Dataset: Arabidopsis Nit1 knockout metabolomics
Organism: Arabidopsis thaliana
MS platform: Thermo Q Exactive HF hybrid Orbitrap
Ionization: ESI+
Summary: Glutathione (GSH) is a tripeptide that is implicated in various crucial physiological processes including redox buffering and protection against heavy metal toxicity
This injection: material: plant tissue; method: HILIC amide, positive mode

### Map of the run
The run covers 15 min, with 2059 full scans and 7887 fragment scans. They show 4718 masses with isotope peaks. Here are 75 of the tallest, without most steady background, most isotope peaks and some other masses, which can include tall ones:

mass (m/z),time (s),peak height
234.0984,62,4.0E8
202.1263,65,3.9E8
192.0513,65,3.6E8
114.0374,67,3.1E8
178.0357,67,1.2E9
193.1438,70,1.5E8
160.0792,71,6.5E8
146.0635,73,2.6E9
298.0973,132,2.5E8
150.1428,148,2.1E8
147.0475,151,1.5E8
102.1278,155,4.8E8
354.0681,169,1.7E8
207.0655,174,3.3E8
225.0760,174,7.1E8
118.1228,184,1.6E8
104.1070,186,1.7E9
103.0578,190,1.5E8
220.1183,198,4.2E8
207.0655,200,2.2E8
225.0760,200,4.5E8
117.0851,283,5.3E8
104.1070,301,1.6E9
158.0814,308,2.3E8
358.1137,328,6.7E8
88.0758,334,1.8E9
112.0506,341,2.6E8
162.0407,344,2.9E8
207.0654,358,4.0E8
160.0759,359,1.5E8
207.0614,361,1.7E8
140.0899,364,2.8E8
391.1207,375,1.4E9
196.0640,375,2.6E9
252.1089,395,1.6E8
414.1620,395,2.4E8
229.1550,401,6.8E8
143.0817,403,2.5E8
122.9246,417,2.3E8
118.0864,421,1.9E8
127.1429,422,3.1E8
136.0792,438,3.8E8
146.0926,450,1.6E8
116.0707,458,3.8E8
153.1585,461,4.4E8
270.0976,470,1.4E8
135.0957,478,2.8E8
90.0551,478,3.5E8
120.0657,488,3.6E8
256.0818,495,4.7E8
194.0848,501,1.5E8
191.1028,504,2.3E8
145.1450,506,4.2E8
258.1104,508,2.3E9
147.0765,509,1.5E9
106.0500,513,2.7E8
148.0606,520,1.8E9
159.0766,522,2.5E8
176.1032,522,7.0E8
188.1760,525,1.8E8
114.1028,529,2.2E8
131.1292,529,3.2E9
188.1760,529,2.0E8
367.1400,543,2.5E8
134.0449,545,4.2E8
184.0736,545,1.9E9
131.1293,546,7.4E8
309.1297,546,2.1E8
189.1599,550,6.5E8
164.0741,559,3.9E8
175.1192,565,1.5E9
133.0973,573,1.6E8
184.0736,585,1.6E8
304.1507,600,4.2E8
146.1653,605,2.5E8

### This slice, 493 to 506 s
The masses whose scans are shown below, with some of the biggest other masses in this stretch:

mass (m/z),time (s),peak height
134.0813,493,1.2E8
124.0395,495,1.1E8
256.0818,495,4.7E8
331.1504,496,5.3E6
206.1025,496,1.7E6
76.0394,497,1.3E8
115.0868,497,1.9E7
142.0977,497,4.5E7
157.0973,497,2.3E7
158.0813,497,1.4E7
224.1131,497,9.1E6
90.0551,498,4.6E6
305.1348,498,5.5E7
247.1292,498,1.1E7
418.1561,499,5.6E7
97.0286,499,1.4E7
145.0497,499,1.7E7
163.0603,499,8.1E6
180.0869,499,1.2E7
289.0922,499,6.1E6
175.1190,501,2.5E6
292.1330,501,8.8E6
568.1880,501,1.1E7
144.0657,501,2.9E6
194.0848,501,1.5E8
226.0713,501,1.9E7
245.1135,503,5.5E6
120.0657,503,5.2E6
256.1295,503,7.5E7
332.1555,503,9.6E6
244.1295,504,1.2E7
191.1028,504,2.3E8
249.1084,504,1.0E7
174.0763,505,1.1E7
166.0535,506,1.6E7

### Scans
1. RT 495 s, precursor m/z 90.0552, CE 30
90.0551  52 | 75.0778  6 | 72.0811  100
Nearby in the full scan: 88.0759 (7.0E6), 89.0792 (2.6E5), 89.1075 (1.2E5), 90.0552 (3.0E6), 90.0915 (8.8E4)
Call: Composition C3H8NO2+; not identified further. A better scan would help confirm this.

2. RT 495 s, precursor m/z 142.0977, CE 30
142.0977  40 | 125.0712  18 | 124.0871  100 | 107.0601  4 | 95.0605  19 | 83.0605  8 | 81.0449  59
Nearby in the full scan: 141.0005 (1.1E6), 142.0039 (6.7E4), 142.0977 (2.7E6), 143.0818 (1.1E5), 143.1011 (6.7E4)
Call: Putatively Histidinol (C6H11N3O, [M+H]+): NC(CO)Cc1cnc[nH]1.
Peak formulas, by exact mass:
81.0449 C4H5N2+ (*Cc1cnc[nH]1)
83.0605 C4H7N2+ (*Cc1cnc[nH]1)
95.0605 C5H7N2+ loss of CH5NO
107.0601 C6H7N2+ loss of H2O + NH3
124.0871 C6H10N3+ loss of H2O
125.0712 C6H9N2O+ loss of NH3
142.0977 C6H12N3O+ precursor

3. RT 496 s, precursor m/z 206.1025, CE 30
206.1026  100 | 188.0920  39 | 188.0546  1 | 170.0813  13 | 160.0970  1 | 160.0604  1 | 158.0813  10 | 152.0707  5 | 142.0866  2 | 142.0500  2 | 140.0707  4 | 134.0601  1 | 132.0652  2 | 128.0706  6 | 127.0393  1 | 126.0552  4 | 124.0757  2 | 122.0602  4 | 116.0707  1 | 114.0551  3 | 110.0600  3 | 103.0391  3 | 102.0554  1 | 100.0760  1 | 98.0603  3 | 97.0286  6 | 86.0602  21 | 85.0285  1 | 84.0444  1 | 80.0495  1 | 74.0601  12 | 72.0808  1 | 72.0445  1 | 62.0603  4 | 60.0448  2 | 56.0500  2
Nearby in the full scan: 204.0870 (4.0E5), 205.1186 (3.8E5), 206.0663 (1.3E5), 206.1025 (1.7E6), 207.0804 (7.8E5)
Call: Composition C8H16NO5+; not identified further.
Peak formulas, by exact mass:
56.0500 C3H6N+
60.0448 C2H6NO+
62.0603 C2H8NO+
74.0601 C3H8NO+
86.0602 C4H8NO+
97.0286 C5H5O2+
98.0603 C5H8NO+
103.0391 C4H7O3+
110.0600 C6H8NO+
114.0551 C5H8NO2+ loss of C3H8O3
122.0602 C7H8NO+
124.0757 C7H10NO+
126.0552 C6H8NO2+
128.0706 C6H10NO2+ loss of C2H6O3
140.0707 C7H10NO2+
142.0500 C6H8NO3+
142.0866 C7H12NO2+ loss of CH2O2 + H2O
152.0707 C8H10NO2+ loss of 3 H2O
158.0813 C7H12NO3+ loss of CH4O2
170.0813 C8H12NO3+ loss of 2 H2O
188.0920 C8H14NO4+ loss of H2O
206.1026 C8H16NO5+ precursor

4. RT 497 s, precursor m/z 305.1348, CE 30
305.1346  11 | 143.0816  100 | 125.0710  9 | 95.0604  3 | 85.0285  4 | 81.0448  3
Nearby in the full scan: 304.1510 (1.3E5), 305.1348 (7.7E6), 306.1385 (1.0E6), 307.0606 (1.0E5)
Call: C12H21N2O7+; most likely C12H20N2O7 as [M+H]+. No structure assigned.
Peak formulas, by exact mass:
125.0710 C6H9N2O+
143.0816 C6H11N2O2+
305.1346 C12H21N2O7+ precursor

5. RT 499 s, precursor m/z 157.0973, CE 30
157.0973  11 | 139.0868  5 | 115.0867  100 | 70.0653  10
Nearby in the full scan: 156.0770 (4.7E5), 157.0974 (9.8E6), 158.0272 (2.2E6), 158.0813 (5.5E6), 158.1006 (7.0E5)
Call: Composition C7H13N2O2+; not identified further.
Peak formulas, by exact mass:
70.0653 C4H8N+ loss of C3H5NO2
115.0867 C5H11N2O+ loss of C2H2O
139.0868 C7H11N2O+ loss of H2O
157.0973 C7H13N2O2+ precursor

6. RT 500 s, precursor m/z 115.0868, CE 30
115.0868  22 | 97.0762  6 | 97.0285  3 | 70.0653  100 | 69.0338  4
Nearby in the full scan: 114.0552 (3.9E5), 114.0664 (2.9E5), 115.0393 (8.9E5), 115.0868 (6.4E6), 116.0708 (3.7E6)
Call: Elutes with scan 5, whose fragments include this mass, so it may be a piece broken off in the ion source. Without that clue: Composition C5H11N2O+; not identified further.
Peak formulas, by exact mass:
70.0653 C4H8N+ loss of CH3NO
97.0762 C5H9N2+ loss of H2O
115.0868 C5H11N2O+ precursor

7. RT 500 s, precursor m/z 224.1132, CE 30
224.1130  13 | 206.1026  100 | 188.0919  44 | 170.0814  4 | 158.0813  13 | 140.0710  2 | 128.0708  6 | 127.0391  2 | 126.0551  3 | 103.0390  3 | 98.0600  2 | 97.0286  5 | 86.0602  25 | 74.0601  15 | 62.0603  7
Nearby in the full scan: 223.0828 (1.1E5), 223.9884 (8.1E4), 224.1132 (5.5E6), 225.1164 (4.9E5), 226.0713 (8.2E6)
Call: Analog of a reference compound (CC(NC(C=O)C(O)C(O)C(O)CO)C(O)O); mass difference -30.0106, -CH2O. That gives C8H17NO6 ([M+H]+).
Peak formulas, by exact mass:
62.0603 C2H8NO+
74.0601 C3H8NO+
86.0602 C4H8NO+
97.0286 C5H5O2+
98.0600 C5H8NO+
103.0390 C4H7O3+
126.0551 C6H8NO2+
127.0391 C6H7O3+
128.0708 C6H10NO2+
140.0710 C7H10NO2+
158.0813 C7H12NO3+
170.0814 C8H12NO3+ loss of 3 H2O
188.0919 C8H14NO4+ loss of 2 H2O
206.1026 C8H16NO5+ loss of H2O
224.1130 C8H18NO6+ precursor

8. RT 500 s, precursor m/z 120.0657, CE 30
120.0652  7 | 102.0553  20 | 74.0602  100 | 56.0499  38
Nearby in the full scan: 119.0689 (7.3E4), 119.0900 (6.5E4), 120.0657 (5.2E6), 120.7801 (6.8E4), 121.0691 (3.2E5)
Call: C4H10NO3+; most likely C4H9NO3 as [M+H]+. No structure assigned.
Ranked candidates for C4H9NO3 [M+H]+:
threonine, CC(O)C(N)C(=O)O 0.14
not listed 0.86
Peak formulas, by exact mass:
56.0499 C3H6N+ loss of CH2O2 + H2O
74.0602 C3H8NO+ loss of CH2O2
102.0553 C4H8NO2+ loss of H2O
120.0652 C4H10NO3+ precursor

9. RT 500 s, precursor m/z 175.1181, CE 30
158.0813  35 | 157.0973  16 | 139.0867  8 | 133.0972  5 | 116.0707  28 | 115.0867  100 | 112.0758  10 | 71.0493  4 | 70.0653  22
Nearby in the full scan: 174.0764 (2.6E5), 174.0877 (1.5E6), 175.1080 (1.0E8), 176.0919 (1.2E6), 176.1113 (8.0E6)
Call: Low-mass fragments fit 116.0707 C5H10NO2+, 115.0867 C5H11N2O+, 70.0653 C4H8N+. Formula: undetermined. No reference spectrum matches. The spectrum may be mixed.

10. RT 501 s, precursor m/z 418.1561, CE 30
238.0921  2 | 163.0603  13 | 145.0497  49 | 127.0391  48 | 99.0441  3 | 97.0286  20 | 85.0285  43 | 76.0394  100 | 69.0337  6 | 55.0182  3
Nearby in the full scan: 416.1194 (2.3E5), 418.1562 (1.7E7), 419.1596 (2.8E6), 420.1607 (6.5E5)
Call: Composition C14H28NO13+; not identified further. This ion alone may not settle the call.
Peak formulas, by exact mass:
69.0337 C4H5O+
76.0394 C2H6NO2+
85.0285 C4H5O2+
97.0286 C5H5O2+
127.0391 C6H7O3+
145.0497 C6H9O4+
163.0603 C6H11O5+

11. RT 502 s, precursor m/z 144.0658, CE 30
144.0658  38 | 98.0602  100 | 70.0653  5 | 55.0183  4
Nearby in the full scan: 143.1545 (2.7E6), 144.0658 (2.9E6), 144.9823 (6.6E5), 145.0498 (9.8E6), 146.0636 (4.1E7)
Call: Composition C6H10NO3+; not identified further.
Peak formulas, by exact mass:
70.0653 C4H8N+ loss of C2H2O3
98.0602 C5H8NO+ loss of CH2O2
144.0658 C6H10NO3+ precursor

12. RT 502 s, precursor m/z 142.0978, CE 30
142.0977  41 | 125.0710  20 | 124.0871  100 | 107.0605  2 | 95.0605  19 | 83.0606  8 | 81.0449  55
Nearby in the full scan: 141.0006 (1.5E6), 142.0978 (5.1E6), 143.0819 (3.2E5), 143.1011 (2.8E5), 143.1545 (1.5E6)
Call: Neutral formula C6H11N3O ([M+H]+); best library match Histidinol, SMILES NC(CO)Cc1cnc[nH]1.
Peak formulas, by exact mass:
81.0449 C4H5N2+ (*Cc1cnc[nH]1)
83.0606 C4H7N2+ (*Cc1cnc[nH]1)
95.0605 C5H7N2+ loss of CH5NO
107.0605 C6H7N2+ loss of H2O + NH3
124.0871 C6H10N3+ loss of H2O
125.0710 C6H9N2O+ loss of NH3
142.0977 C6H12N3O+ precursor

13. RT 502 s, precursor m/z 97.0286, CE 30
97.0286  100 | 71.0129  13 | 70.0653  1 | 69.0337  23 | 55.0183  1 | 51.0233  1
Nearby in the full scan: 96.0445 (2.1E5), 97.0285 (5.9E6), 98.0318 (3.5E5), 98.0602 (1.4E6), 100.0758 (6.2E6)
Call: Appears at about the same time as scan 10, whose fragments include this mass, so it may be a piece formed before the scan. Without that clue: Composition C5H5O2+; not identified further.
Peak formulas, by exact mass:
69.0337 C4H5O+ loss of CO
71.0129 C3H3O2+ loss of C2H2
97.0286 C5H5O2+ precursor

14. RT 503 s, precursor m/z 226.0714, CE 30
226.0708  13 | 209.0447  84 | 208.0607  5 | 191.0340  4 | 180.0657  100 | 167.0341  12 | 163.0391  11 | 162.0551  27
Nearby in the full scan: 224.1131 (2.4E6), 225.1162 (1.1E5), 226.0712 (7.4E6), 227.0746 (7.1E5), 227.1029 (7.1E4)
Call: Composition C10H12NO5+; not identified further.
Peak formulas, by exact mass:
162.0551 C9H8NO2+ loss of CH2O2 + H2O
163.0391 C9H7O3+ loss of CH5NO2
167.0341 C8H7O4+ loss of C2H5NO
180.0657 C9H10NO3+ loss of CH2O2
191.0340 C10H7O4+ loss of H2O + NH3
208.0607 C10H10NO4+ loss of H2O
209.0447 C10H9O5+ loss of NH3
226.0708 C10H12NO5+ precursor

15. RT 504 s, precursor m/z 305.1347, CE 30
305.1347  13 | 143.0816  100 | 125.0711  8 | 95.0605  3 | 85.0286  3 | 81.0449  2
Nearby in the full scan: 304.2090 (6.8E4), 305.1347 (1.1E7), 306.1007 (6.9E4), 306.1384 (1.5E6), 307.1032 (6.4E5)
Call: C12H21N2O7+; most likely C12H20N2O7 as [M+H]+. No structure assigned.
Peak formulas, by exact mass:
125.0711 C6H9N2O+
143.0816 C6H11N2O2+
305.1347 C12H21N2O7+ precursor

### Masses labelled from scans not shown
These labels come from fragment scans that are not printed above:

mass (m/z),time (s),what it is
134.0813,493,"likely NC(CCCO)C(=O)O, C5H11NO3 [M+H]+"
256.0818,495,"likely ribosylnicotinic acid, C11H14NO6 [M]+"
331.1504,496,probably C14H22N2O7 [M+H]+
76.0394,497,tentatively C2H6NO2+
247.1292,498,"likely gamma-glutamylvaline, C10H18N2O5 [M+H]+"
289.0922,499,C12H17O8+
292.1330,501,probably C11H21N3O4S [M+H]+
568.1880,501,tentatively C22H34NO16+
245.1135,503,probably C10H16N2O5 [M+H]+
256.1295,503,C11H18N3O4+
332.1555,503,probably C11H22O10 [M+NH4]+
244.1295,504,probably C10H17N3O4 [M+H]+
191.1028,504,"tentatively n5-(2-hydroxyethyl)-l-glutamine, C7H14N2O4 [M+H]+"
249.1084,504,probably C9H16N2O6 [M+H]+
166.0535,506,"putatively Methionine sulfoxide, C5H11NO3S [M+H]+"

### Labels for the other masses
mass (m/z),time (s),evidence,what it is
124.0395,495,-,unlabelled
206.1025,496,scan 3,C8H16NO5+
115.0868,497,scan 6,C5H11N2O+
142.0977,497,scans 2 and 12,"putatively Histidinol, C6H11N3O [M+H]+"
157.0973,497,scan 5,C7H13N2O2+
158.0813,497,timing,probably an in-source fragment of the molecule that gives 224.1131 (C8H17NO6)
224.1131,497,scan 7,probably C8H17NO6 [M+H]+
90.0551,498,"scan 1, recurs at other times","probably C3H8NO2+ (perhaps background, or a peak's tail)"
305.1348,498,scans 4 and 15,probably C12H20N2O7 [M+H]+
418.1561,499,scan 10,probably C14H28NO13+
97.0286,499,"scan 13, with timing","C5H5O2+, probably an in-source fragment of the molecule that gives 418.1561 (C14H28NO13+)"
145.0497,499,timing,probably an in-source fragment of the molecule that gives 418.1561 (C14H28NO13+)
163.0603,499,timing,probably an in-source fragment of the molecule that gives 418.1561 (C14H28NO13+)
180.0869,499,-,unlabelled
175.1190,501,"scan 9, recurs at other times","unlabelled (perhaps background, or a peak's tail)"
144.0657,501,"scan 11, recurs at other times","C6H10NO3+ (perhaps background, or a peak's tail)"
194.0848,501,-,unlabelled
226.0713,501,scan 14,C10H12NO5+
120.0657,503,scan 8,probably C4H9NO3 [M+H]+
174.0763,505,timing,probably [M+H-NH3]+ of the molecule that gives 191.1028 (tentatively n5-(2-hydroxyethyl)-l-glutamine)

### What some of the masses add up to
- At 497 s, 2 masses probably come from one molecule, C8H17NO6: 224.1131 [M+H]+ and 158.0813 fragment.
- At 504 s, 2 masses probably come from one molecule, tentatively n5-(2-hydroxyethyl)-l-glutamine (C7H14N2O4): 191.1028 [M+H]+ and 174.0763 [M+H-NH3]+.